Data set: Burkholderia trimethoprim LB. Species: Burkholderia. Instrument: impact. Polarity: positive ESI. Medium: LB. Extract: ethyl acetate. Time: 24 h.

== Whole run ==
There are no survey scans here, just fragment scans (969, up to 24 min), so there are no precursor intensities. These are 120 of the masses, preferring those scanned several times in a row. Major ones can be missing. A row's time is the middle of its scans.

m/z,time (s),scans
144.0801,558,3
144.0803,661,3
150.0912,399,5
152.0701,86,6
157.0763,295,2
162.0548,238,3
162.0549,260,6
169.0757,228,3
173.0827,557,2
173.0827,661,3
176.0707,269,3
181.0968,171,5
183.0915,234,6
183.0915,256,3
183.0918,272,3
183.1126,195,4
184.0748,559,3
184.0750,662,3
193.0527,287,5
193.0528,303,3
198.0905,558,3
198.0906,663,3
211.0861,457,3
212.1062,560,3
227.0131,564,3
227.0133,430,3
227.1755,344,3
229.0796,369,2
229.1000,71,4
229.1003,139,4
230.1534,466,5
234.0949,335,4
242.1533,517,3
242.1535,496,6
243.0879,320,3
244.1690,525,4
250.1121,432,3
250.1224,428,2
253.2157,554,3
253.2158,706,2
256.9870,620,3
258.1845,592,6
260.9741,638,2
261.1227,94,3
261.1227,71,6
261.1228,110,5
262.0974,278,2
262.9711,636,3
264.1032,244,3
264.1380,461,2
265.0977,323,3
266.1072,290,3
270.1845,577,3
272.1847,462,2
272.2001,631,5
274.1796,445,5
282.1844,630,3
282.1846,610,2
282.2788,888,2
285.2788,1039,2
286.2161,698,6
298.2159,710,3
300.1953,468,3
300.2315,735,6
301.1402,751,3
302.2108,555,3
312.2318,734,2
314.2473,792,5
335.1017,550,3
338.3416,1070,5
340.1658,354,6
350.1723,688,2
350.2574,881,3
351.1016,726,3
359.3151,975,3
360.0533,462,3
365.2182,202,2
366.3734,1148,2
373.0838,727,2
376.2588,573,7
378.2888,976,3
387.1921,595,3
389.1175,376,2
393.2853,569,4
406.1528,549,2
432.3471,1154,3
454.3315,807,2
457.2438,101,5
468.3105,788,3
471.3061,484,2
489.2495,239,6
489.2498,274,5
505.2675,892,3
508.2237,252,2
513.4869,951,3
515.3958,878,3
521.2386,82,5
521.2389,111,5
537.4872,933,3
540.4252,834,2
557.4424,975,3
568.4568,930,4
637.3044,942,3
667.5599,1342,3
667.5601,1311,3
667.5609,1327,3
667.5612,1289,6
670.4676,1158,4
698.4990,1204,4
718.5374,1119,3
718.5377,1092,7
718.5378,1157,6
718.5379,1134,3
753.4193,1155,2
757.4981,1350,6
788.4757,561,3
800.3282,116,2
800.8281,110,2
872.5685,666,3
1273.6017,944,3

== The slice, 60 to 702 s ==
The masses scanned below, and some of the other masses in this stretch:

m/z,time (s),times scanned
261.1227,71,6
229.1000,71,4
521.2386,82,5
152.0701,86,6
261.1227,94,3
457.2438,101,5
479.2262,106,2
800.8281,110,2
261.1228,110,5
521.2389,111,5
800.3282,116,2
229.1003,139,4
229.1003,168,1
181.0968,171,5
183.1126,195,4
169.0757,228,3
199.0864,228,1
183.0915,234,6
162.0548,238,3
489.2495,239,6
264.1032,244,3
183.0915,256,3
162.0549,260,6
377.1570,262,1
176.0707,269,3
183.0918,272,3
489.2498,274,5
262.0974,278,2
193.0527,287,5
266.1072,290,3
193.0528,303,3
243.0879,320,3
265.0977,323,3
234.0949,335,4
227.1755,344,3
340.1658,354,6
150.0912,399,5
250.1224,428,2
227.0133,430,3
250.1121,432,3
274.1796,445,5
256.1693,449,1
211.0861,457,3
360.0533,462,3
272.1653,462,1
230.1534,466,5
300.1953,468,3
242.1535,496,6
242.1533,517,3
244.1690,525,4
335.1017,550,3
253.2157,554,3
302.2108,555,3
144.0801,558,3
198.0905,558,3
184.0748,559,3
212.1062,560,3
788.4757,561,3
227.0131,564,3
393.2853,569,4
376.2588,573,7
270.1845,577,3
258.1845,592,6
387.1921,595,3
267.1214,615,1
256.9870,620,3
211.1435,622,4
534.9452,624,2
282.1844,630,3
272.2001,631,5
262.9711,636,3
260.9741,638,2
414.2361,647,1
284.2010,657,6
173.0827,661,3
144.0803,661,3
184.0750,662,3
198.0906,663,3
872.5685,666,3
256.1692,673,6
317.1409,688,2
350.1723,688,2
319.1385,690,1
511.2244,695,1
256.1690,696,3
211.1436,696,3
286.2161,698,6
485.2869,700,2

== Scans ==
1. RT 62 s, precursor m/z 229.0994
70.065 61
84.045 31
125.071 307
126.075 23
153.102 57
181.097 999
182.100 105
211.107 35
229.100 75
[M+H]+ of C10H16N2O2S; a weak lead is cyclo(methionylpropyl), CSCCC1NC(=O)C2CCCN2C1=O or something close to it. Confidence 0.60.
Peaks:
70.065 = C4H8N+ (C6H9NO2S lost)
125.071 = C6H9N2O+ (C4H8OS lost)
153.102 = C8H13N2O+ (C2H4OS lost)
181.097 = C9H13N2O2+ (CH4S lost)
229.100 = C10H17N2O2S+ (precursor)

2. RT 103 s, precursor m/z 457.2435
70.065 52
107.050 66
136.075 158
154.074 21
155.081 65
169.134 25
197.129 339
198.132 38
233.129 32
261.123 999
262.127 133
[M+H]+ of C24H32N4O5; a weak lead is Mabetailiamide, CC(C)C1NC(=O)C2CCCN2C(=O)C(Cc2ccc(O)cc2)NC(=O)C2CCCN2C1=O or something close to it. Confidence 0.60. Class: Carboxylic acids and derivatives.
Peaks:
70.065 = C4H8N+
107.050 = C7H7O+
136.075 = C8H10NO+
155.081 = C7H11N2O2+
197.129 = C10H17N2O2+
261.123 = C14H17N2O3+ (C10H16N2O2 lost)

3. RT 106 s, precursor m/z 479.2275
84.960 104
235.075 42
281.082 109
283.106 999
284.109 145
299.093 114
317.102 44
Elutes with scan 2, and together they fit one molecule, C24H32N4O5, as [M+H]+ there and [M+Na]+ here. So this ion is probably C24H32N4NaO5+.
Peaks:
235.075 = C16H11O2+
281.082 = C17H13O4+ (C7H19N4NaO lost)
299.093 = C17H15O5+ (C7H17N4Na lost)

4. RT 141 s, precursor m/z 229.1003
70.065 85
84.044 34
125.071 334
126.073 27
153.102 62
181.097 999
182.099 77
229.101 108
[M+H]+ of C10H16N2O2S; a weak lead is cyclo(methionylpropyl), CSCCC1NC(=O)C2CCCN2C1=O or something close to it. Confidence 0.60.
Peaks:
70.065 = C4H8N+ (C6H9NO2S lost)
125.071 = C6H9N2O+ (C4H8OS lost)
153.102 = C8H13N2O+ (C2H4OS lost)
181.097 = C9H13N2O2+ (CH4S lost)
229.101 = C10H17N2O2S+ (precursor)

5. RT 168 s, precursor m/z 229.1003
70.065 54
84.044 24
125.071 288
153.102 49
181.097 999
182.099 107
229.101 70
[M+H]+ of C10H16N2O2S; a weak lead is cyclo(methionylpropyl), CSCCC1NC(=O)C2CCCN2C1=O or something close to it. Confidence 0.60.
Peaks:
70.065 = C4H8N+ (C6H9NO2S lost)
125.071 = C6H9N2O+ (C4H8OS lost)
153.102 = C8H13N2O+ (C2H4OS lost)
181.097 = C9H13N2O2+ (CH4S lost)
229.101 = C10H17N2O2S+ (precursor)

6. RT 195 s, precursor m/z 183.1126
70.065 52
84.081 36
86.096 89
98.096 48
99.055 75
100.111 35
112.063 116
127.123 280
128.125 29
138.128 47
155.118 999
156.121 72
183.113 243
C9H15N2O2+; most likely C9H14N2O2 as [M+H]+. No structure assigned. Confidence 0.77.
Structure candidates for C9H14N2O2 [M+H]+, most likely first:
Cyclo(dehydroala-Leu), C=C1NC(=O)C(CC(C)C)NC1=O: 0.25
Brevibactin B, CC=C1NC(=O)C(C(C)C)NC1=O: 0.04
other: 0.71
Peaks:
70.065 = C4H8N+ (C5H7NO2 lost)
86.096 = C5H12N+ (C4H3NO2 lost)
98.096 = C6H12N+ (C3H3NO2 lost)
99.055 = C4H7N2O+ (C5H8O lost)
127.123 = C7H15N2+ (C2O2 lost)
155.118 = C8H15N2O+ (CO lost)
183.113 = C9H15N2O2+ (precursor)

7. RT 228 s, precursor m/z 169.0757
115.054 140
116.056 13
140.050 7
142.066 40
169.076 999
Tentatively Norharman, c1ccc2c(c1)[nH]c1cnccc12 (C11H8N2, [M+H]+). Confidence 0.54. Class: Indoles and derivatives.
Structure candidates for C11H8N2 [M+H]+, most likely first:
Norharman, c1ccc2c(c1)[nH]c1cnccc12: 0.54
5-Carboline, c1ccc2c(c1)[nH]c1ccncc12: 0.04
other: 0.42
Peaks:
115.054 = C9H7+ (C2H2N2 lost)
142.066 = C10H8N+ (HCN lost)
169.076 = C11H9N2+ (precursor)

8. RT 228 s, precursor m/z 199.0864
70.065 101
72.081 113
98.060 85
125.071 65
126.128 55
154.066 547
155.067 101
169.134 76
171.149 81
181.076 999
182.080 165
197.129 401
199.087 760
C12H11N2O+; most likely C12H10N2O as [M+H]+. No structure assigned.

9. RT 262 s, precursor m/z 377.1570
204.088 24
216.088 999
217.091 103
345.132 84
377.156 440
Tentative composition C16H21N6O5+. A better scan would help confirm this. Confidence 0.73.
Structure candidates for C16H20N6O5 [M+H]+, most likely first:
COC(=O)NC(CCc1c(C)nc2n(C)c3nc[nH]c3c(=O)n12)C(=O)OC: 0.30
other: 0.70
Peaks:
216.088 = C10H10N5O+ (C6H11NO4 lost)
345.132 = C15H17N6O4+ (CH4O lost)
377.156 = C16H21N6O5+ (precursor)

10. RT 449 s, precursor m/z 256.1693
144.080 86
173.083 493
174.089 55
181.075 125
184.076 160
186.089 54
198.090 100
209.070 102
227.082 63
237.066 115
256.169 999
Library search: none. Formula candidates: C17H22NO+ 0.89. The first would be C17H21NO as [M+H]+. Assuming C17H22NO+: assigned ions: 198.090 C13H12NO+, 184.076 C12H10NO+, 144.080 C10H10N+.

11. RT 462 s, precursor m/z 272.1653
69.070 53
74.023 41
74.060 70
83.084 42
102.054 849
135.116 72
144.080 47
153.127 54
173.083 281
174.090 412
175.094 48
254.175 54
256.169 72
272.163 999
C17H22NO2+; most likely C17H21NO2 as [M+H]+. No structure assigned. A better scan would help confirm this. Confidence 0.79.
Structure candidates for C17H21NO2 [M+H]+, most likely first:
CCCCCC(=O)Cc1cc(=O)c2ccccc2n1C (in silico): 0.08
Cc1c(CC=CCCCCO)[nH]c2ccccc2c1=O (in silico): 0.04
other: 0.88
Peaks:
69.070 = C5H9+
74.023 = C2H4NO2+ (C15H18 lost)
74.060 = C3H8NO+ (C14H14O lost)
102.054 = C4H8NO2+ (C13H14 lost)
135.116 = C10H15+ (C7H7NO2 lost)
144.080 = C10H10N+ (C7H12O2 lost)
153.127 = C10H17O+ (C7H5NO lost)
173.083 = C11H11NO+•
174.090 = C11H12NO+ (C6H10O lost)
272.163 = C17H22NO2+ (precursor)

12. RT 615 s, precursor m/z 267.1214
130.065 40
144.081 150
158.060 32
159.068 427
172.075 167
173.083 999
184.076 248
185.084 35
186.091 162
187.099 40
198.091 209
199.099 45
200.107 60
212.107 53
Probably not a sample metabolite as such: calcium adduct ion, CaC8H23N2O5+. Confidence 0.66.

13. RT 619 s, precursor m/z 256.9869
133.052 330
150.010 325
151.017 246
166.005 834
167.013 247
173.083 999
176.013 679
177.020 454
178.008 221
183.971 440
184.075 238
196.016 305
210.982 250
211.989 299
C10H7Cl2N2O2+; most likely C10H6Cl2N2O2 as [M+H]+. No structure assigned. Confidence 0.72.
Peaks:
133.052 = C8H7NO+•
150.010 = C8H5ClN+ (C2H2ClNO2 lost)
151.017 = C8H6ClN+•
166.005 = C8H5ClNO+ (C2H2ClNO lost)
167.013 = C8H6ClNO+•
176.013 = C9H5ClN2+•
177.020 = C9H6ClN2+ (CHClO2 lost)
183.971 = C8H4Cl2N+ (C2H3NO2 lost)
196.016 = C9H7ClNO2+ (CClN lost)
210.982 = C9H5Cl2N2+ (CH2O2 lost)
211.989 = C9H6Cl2N2+•

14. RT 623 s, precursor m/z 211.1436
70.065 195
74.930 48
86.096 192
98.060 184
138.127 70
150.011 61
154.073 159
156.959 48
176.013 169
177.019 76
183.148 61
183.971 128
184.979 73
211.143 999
[M+H]+ of C11H18N2O2; probably Cyclo(proline-leucine), CC(C)CC1NC(=O)C2CCCN2C1=O or a near isomer. Confidence 0.82. Class: Carboxylic acids and derivatives.
Structure candidates for C11H18N2O2 [M+H]+, most likely first:
Cyclo(proline-leucine), CC(C)CC1NC(=O)C2CCCN2C1=O: 0.34
other: 0.66
Peaks:
70.065 = C4H8N+ (C7H11NO2 lost)
86.096 = C5H12N+ (C6H7NO2 lost)
98.060 = C5H8NO+ (C6H11NO lost)
138.127 = C9H16N+ (C2H3NO2 lost)
154.073 = C7H10N2O2+•
183.148 = C10H19N2O+ (CO lost)
211.143 = C11H19N2O2+ (precursor)

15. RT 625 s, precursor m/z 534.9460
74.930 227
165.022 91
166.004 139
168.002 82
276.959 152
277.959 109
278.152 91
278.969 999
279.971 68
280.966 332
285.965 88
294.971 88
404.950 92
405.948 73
Appears at about the same time as scan 13, and the two masses fit one molecule, C10H6Cl2N2O2, as [M+H]+ there and [2M+Na]+ here. Without that clue: Reads as inorganic or metal-containing ion. Confidence 0.80.

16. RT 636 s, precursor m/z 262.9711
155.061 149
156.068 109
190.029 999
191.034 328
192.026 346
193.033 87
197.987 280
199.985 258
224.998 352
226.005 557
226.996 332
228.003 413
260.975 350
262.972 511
Tentative composition C10H8Cl3N2+. The selected precursor is its M+2 isotope peak.

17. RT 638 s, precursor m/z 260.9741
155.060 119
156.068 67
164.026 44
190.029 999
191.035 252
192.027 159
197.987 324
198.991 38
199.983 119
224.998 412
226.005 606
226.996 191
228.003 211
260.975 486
C10H8Cl3N2+; most likely C10H7Cl3N2 as [M+H]+. No structure assigned.

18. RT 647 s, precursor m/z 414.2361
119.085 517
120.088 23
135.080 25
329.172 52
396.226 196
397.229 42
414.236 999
C21H33N3NaO4+; most likely C21H33N3O4 as [M+Na]+. No structure assigned. Confidence 0.82. Class: Benzene and substituted derivatives. Another ion of the same compound would help confirm this.
Peaks:
119.085 = C9H11+
135.080 = C9H11O+
329.172 = C18H26NaO4+ (C3H7N3 lost)
396.226 = C21H31N3NaO3+ (H2O lost)
414.236 = C21H33N3NaO4+ (precursor)

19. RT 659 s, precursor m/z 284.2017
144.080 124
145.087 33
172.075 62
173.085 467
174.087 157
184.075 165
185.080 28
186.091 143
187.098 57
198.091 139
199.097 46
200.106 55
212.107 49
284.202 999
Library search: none. Formula: undetermined. By mass alone: 144.080 C10H10N+.

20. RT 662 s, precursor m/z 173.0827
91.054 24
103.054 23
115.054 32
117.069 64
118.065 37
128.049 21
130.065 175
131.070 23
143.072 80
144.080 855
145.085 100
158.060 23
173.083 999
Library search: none. Formula: undetermined. By mass alone: 144.080 C10H10N+, 130.065 C9H8N+, 117.069 C9H9+.

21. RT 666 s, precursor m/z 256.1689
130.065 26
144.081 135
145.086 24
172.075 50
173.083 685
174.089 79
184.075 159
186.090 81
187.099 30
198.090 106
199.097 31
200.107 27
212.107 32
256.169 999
C17H21NO, seen as [M+H]+. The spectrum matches 2-(2-Heptenyl)-3-methyl-4-quinolinol, CCCCC=CCc1[nH]c2ccccc2c(=O)c1C (MSI level 2). Belongs to Quinolines and derivatives.
Peaks:
130.065 = C9H8N+ (C8H14O lost)
144.081 = C10H10N+ (C7H12O lost)
172.075 = C11H10NO+ (C6H12 lost)
173.083 = C11H11NO+•
184.075 = C12H10NO+ (C5H12 lost)
186.090 = C12H12NO+ (C5H10 lost)
198.090 = C13H12NO+ (C4H10 lost)
200.107 = C13H14NO+ (C4H8 lost)
212.107 = C14H14NO+ (C3H8 lost)
256.169 = C17H22NO+ (precursor)

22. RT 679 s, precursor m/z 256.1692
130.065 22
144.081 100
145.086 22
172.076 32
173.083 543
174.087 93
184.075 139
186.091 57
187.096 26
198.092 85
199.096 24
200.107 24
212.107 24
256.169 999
The ion is C17H22NO+. Confidence 1.00. Class: Quinolines and derivatives.
Peaks:
130.065 = C9H8N+ (C8H14O lost)
144.081 = C10H10N+ (C7H12O lost)
172.076 = C11H10NO+ (C6H12 lost)
173.083 = C11H11NO+•
184.075 = C12H10NO+ (C5H12 lost)
186.091 = C12H12NO+ (C5H10 lost)
198.092 = C13H12NO+ (C4H10 lost)
200.107 = C13H14NO+ (C4H8 lost)
212.107 = C14H14NO+ (C3H8 lost)
256.169 = C17H22NO+ (precursor)

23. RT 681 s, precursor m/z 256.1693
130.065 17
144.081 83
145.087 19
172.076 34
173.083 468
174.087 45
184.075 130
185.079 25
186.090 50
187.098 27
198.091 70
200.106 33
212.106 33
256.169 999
Putatively 2-(2-Heptenyl)-3-methyl-4-quinolinol (C17H21NO, [M+H]+): CCCCC=CCc1[nH]c2ccccc2c(=O)c1C No standard was run, so an isomer is possible. (Quinolines and derivatives).
Peaks:
130.065 = C9H8N+ (C8H14O lost)
144.081 = C10H10N+ (C7H12O lost)
172.076 = C11H10NO+ (C6H12 lost)
173.083 = C11H11NO+•
184.075 = C12H10NO+ (C5H12 lost)
186.090 = C12H12NO+ (C5H10 lost)
198.091 = C13H12NO+ (C4H10 lost)
200.106 = C13H14NO+ (C4H8 lost)
212.106 = C14H14NO+ (C3H8 lost)
256.169 = C17H22NO+ (precursor)

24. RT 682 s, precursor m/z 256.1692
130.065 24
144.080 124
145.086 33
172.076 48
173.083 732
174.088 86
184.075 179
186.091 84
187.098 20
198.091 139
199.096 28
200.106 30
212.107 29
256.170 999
C17H21NO, seen as [M+H]+. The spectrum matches 2-(2-Heptenyl)-3-methyl-4-quinolinol, C(C=CCc1[nH]c2ccccc2c(=O)c1C)CCC (MSI level 2). Isomers are not excluded. Compound class: Organoheterocyclic compounds > Quinolines and derivatives.
Peaks:
130.065 = C9H8N+ (C8H14O lost)
144.080 = C10H10N+ (C7H12O lost)
172.076 = C11H10NO+ (C6H12 lost)
173.083 = C11H11NO+•
184.075 = C12H10NO+ (C5H12 lost)
186.091 = C12H12NO+ (C5H10 lost)
198.091 = C13H12NO+ (C4H10 lost)
200.106 = C13H14NO+ (C4H8 lost)
212.107 = C14H14NO+ (C3H8 lost)
256.170 = C17H22NO+ (precursor)

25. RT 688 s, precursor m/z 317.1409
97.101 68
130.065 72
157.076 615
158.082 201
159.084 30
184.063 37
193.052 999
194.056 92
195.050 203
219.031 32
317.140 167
C18H22ClN2O+; most likely C18H21ClN2O as [M+H]+. No structure assigned. Confidence 0.97. Class: Quinolines and derivatives.
Structure candidates for C18H21ClN2O [M+H]+, most likely first:
Cc1cc(Cl)c(NC(=O)CC2CCCCC2)c2cccnc12 (in silico): 0.14
other: 0.86
Peaks:
97.101 = C7H13+
130.065 = C9H8N+ (C9H14ClNO lost)
157.076 = C10H9N2+ (C8H13ClO lost)
193.052 = C10H10ClN2+ (C8H12O lost)
317.140 = C18H22ClN2O+ (precursor)

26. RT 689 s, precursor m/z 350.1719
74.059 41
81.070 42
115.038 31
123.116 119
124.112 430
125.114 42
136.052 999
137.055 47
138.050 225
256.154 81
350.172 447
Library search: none. Formula: undetermined. By mass alone: 124.112 C8H14N+, 123.116 C9H15+.

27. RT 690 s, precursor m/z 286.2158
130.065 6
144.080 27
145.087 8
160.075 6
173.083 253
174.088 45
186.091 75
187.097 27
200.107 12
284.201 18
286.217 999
[M+H]+ of C19H27NO, probably HMNQ, CCCCCCCCCc1[nH]c2ccccc2c(=O)c1C. Confidence 0.81. Class: Quinolines and derivatives.
Structure candidates for C19H27NO [M+H]+, most likely first:
HMNQ, CCCCCCCCCc1[nH]c2ccccc2c(=O)c1C: 0.81
other: 0.19
Peaks:
144.080 = C10H10N+ (C9H18O lost)
173.083 = C11H11NO+•
186.091 = C12H12NO+ (C7H16 lost)
200.107 = C13H14NO+ (C6H14 lost)
286.217 = C19H28NO+ (precursor)

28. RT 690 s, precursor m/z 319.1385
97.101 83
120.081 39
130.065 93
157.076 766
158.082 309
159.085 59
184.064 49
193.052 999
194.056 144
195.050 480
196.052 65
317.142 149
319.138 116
Tentative composition C18H22ClN2O+. The selected precursor is its M+2 isotope peak. Confidence 0.64.

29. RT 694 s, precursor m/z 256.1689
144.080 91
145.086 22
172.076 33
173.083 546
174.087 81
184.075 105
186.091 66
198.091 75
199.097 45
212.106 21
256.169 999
The ion is C17H22NO+. Confidence 1.00. Class: Quinolines and derivatives.
Peaks:
144.080 = C10H10N+ (C7H12O lost)
172.076 = C11H10NO+ (C6H12 lost)
173.083 = C11H11NO+•
184.075 = C12H10NO+ (C5H12 lost)
186.091 = C12H12NO+ (C5H10 lost)
198.091 = C13H12NO+ (C4H10 lost)
256.169 = C17H22NO+ (precursor)

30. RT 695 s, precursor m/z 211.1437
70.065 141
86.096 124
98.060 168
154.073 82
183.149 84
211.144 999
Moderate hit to Cyclo(proline-leucine), CC(C)CC1NC(=O)C2CCCN2C1=O; C11H18N2O2 as [M+H]+. The formula is firmer than the structure. Class: Carboxylic acids and derivatives.
Peaks:
70.065 = C4H8N+ (C7H11NO2 lost)
86.096 = C5H12N+ (C6H7NO2 lost)
98.060 = C5H8NO+ (C6H11NO lost)
154.073 = C7H10N2O2+•
183.149 = C10H19N2O+ (CO lost)
211.144 = C11H19N2O2+ (precursor)

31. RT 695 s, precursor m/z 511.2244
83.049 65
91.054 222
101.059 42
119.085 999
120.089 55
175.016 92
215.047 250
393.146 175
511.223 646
Tentative composition C29H36O6P+. Confidence 0.78.
Structure candidates for C29H35O6P [M+H]+, most likely first:
CC(C)(c1ccccc1)c1ccc(OP2(=O)OCC(CO)(CO)CO2)c(C(C)(C)c2ccccc2)c1 (in silico): 0.10
other: 0.90
Peaks:
83.049 = C5H7O+
91.054 = C7H7+
101.059 = C5H9O2+
119.085 = C9H11+
175.016 = C6H8O4P+
215.047 = C9H12O4P+
511.223 = C29H36O6P+ (precursor)

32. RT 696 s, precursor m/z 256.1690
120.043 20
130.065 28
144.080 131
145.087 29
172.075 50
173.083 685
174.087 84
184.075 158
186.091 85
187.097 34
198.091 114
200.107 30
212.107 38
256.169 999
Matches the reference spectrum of 2-(2-Heptenyl)-3-methyl-4-quinolinol. Formula C17H21NO, ion [M+H]+, structure CCCCC=CCc1[nH]c2ccccc2c(=O)c1C. Compound class: Organoheterocyclic compounds / Quinolines and derivatives.
Peaks:
130.065 = C9H8N+ (C8H14O lost)
144.080 = C10H10N+ (C7H12O lost)
172.075 = C11H10NO+ (C6H12 lost)
173.083 = C11H11NO+•
184.075 = C12H10NO+ (C5H12 lost)
186.091 = C12H12NO+ (C5H10 lost)
198.091 = C13H12NO+ (C4H10 lost)
200.107 = C13H14NO+ (C4H8 lost)
212.107 = C14H14NO+ (C3H8 lost)
256.169 = C17H22NO+ (precursor)

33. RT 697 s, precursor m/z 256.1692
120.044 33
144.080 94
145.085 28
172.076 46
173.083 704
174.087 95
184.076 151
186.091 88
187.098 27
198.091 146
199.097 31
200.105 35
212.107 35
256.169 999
The ion is C17H22NO+. Confidence 1.00. Class: Quinolines and derivatives.
Peaks:
120.044 = C7H6NO+ (C10H16 lost)
144.080 = C10H10N+ (C7H12O lost)
172.076 = C11H10NO+ (C6H12 lost)
173.083 = C11H11NO+•
184.076 = C12H10NO+ (C5H12 lost)
186.091 = C12H12NO+ (C5H10 lost)
198.091 = C13H12NO+ (C4H10 lost)
212.107 = C14H14NO+ (C3H8 lost)
256.169 = C17H22NO+ (precursor)

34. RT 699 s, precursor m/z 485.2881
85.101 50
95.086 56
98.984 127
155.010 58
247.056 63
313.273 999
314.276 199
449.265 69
Likely the lipid LPG 16:0 (C22H45O9P, [M+H]+). Confidence 0.89.
Peaks:
85.101 = C6H13+
95.086 = C7H11+
98.984 = H4O4P+
155.010 = C3H8O5P+
247.056 = C6H16O8P+
313.273 = C19H37O3+ (C3H9O6P lost)
449.265 = C22H42O7P+ (2 H2O lost)

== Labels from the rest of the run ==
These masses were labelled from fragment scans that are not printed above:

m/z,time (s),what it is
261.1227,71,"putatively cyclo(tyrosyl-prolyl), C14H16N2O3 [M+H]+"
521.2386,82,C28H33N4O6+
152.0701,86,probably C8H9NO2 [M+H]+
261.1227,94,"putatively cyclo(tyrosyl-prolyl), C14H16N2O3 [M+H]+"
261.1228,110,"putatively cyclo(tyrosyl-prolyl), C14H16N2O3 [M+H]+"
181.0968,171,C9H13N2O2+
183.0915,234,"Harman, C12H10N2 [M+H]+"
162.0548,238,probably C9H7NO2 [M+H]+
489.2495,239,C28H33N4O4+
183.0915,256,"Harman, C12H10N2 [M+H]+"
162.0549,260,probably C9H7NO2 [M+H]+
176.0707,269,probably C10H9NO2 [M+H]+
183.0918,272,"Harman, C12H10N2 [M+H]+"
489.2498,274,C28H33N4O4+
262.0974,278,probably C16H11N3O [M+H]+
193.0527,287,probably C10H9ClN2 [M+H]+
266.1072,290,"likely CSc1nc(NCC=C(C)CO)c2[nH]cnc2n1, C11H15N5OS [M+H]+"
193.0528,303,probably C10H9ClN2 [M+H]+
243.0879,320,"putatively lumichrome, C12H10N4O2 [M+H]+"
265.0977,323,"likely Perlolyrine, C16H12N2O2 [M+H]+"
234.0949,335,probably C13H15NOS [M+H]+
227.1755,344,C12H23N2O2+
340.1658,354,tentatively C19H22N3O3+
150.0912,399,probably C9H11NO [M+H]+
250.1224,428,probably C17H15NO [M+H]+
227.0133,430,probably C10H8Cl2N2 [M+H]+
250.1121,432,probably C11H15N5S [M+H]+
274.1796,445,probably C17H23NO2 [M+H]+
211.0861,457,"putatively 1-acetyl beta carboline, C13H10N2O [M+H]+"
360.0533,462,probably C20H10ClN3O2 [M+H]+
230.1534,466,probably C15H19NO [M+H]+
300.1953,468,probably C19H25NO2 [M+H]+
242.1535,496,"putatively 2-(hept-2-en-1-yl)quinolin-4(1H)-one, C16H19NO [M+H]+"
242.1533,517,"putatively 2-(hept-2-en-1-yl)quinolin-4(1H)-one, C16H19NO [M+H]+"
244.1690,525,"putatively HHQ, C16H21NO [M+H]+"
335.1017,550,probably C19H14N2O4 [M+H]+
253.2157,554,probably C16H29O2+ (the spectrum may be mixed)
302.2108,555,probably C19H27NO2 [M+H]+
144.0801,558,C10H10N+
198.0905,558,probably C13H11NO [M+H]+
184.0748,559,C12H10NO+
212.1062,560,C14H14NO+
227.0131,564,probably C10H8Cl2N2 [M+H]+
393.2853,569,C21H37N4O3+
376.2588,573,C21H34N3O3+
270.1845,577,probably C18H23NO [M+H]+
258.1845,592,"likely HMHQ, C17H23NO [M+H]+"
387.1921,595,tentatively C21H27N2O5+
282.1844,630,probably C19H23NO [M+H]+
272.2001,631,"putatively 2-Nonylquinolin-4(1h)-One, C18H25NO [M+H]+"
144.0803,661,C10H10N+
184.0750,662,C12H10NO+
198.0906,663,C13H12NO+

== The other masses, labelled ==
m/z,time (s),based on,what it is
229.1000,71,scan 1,"tentatively cyclo(methionylpropyl) or an isomer, C10H16N2O2S [M+H]+"
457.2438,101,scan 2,"tentatively Mabetailiamide or an isomer, C24H32N4O5 [M+H]+"
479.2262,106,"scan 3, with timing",probably [M+Na]+ of the molecule that gives 457.2438 (tentatively Mabetailiamide or an isomer)
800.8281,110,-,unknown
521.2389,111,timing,probably [2M+H]+ of the molecule that gives 261.1228 (putatively cyclo(tyrosyl-prolyl))
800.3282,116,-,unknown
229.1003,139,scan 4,"tentatively cyclo(methionylpropyl) or an isomer, C10H16N2O2S [M+H]+"
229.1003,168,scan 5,"tentatively cyclo(methionylpropyl) or an isomer, C10H16N2O2S [M+H]+"
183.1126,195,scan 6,probably C9H14N2O2 [M+H]+
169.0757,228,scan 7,"tentatively Norharman, C11H8N2 [M+H]+"
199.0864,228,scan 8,probably C12H10N2O [M+H]+
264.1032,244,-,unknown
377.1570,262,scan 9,tentatively C16H21N6O5+
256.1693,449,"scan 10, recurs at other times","unknown (perhaps background, or a peak's tail)"
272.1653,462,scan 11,probably C17H21NO2 [M+H]+
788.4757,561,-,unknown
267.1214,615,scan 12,probably a calcium adduct ion
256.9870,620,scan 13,probably C10H6Cl2N2O2 [M+H]+
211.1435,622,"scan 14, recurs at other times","likely Cyclo(proline-leucine) or an isomer, C11H18N2O2 [M+H]+ (perhaps background, or a peak's tail)"
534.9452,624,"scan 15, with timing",probably [2M+Na]+ of the molecule that gives 256.9870 (C10H6Cl2N2O2)
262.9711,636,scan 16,perhaps an isotope peak of C10H8Cl3N2+
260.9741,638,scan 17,probably C10H7Cl3N2 [M+H]+
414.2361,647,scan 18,probably C21H33N3O4 [M+Na]+
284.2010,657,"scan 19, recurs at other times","unknown (perhaps background, or a peak's tail)"
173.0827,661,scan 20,unknown
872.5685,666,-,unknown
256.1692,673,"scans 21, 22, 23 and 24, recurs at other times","putatively 2-(2-Heptenyl)-3-methyl-4-quinolinol, C17H21NO [M+H]+ (perhaps background, or a peak's tail)"
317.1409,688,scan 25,probably C18H21ClN2O [M+H]+
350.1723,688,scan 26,unknown
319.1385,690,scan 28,perhaps an isotope peak of C18H22ClN2O+
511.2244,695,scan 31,tentatively C29H36O6P+
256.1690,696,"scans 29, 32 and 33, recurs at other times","putatively 2-(2-Heptenyl)-3-methyl-4-quinolinol, C17H21NO [M+H]+ (perhaps background, or a peak's tail)"
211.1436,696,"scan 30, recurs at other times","tentatively Cyclo(proline-leucine) or an isomer, C11H18N2O2 [M+H]+ (perhaps background, or a peak's tail)"
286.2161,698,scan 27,"likely HMNQ, C19H27NO [M+H]+"
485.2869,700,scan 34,"likely LPG 16:0, C22H45O9P [M+H]+"

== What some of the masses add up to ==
- At 101 s, 2 masses probably come from one molecule, tentatively Mabetailiamide or an isomer (C24H32N4O5): 457.2438 [M+H]+ and 479.2262 [M+Na]+.
- At 110 s, 2 masses probably come from one molecule, putatively cyclo(tyrosyl-prolyl) (C14H16N2O3): 261.1228 [M+H]+ and 521.2389 [2M+H]+.
- At 620 s, 2 masses probably come from one molecule, C10H6Cl2N2O2: 256.9870 [M+H]+ and 534.9452 [2M+Na]+.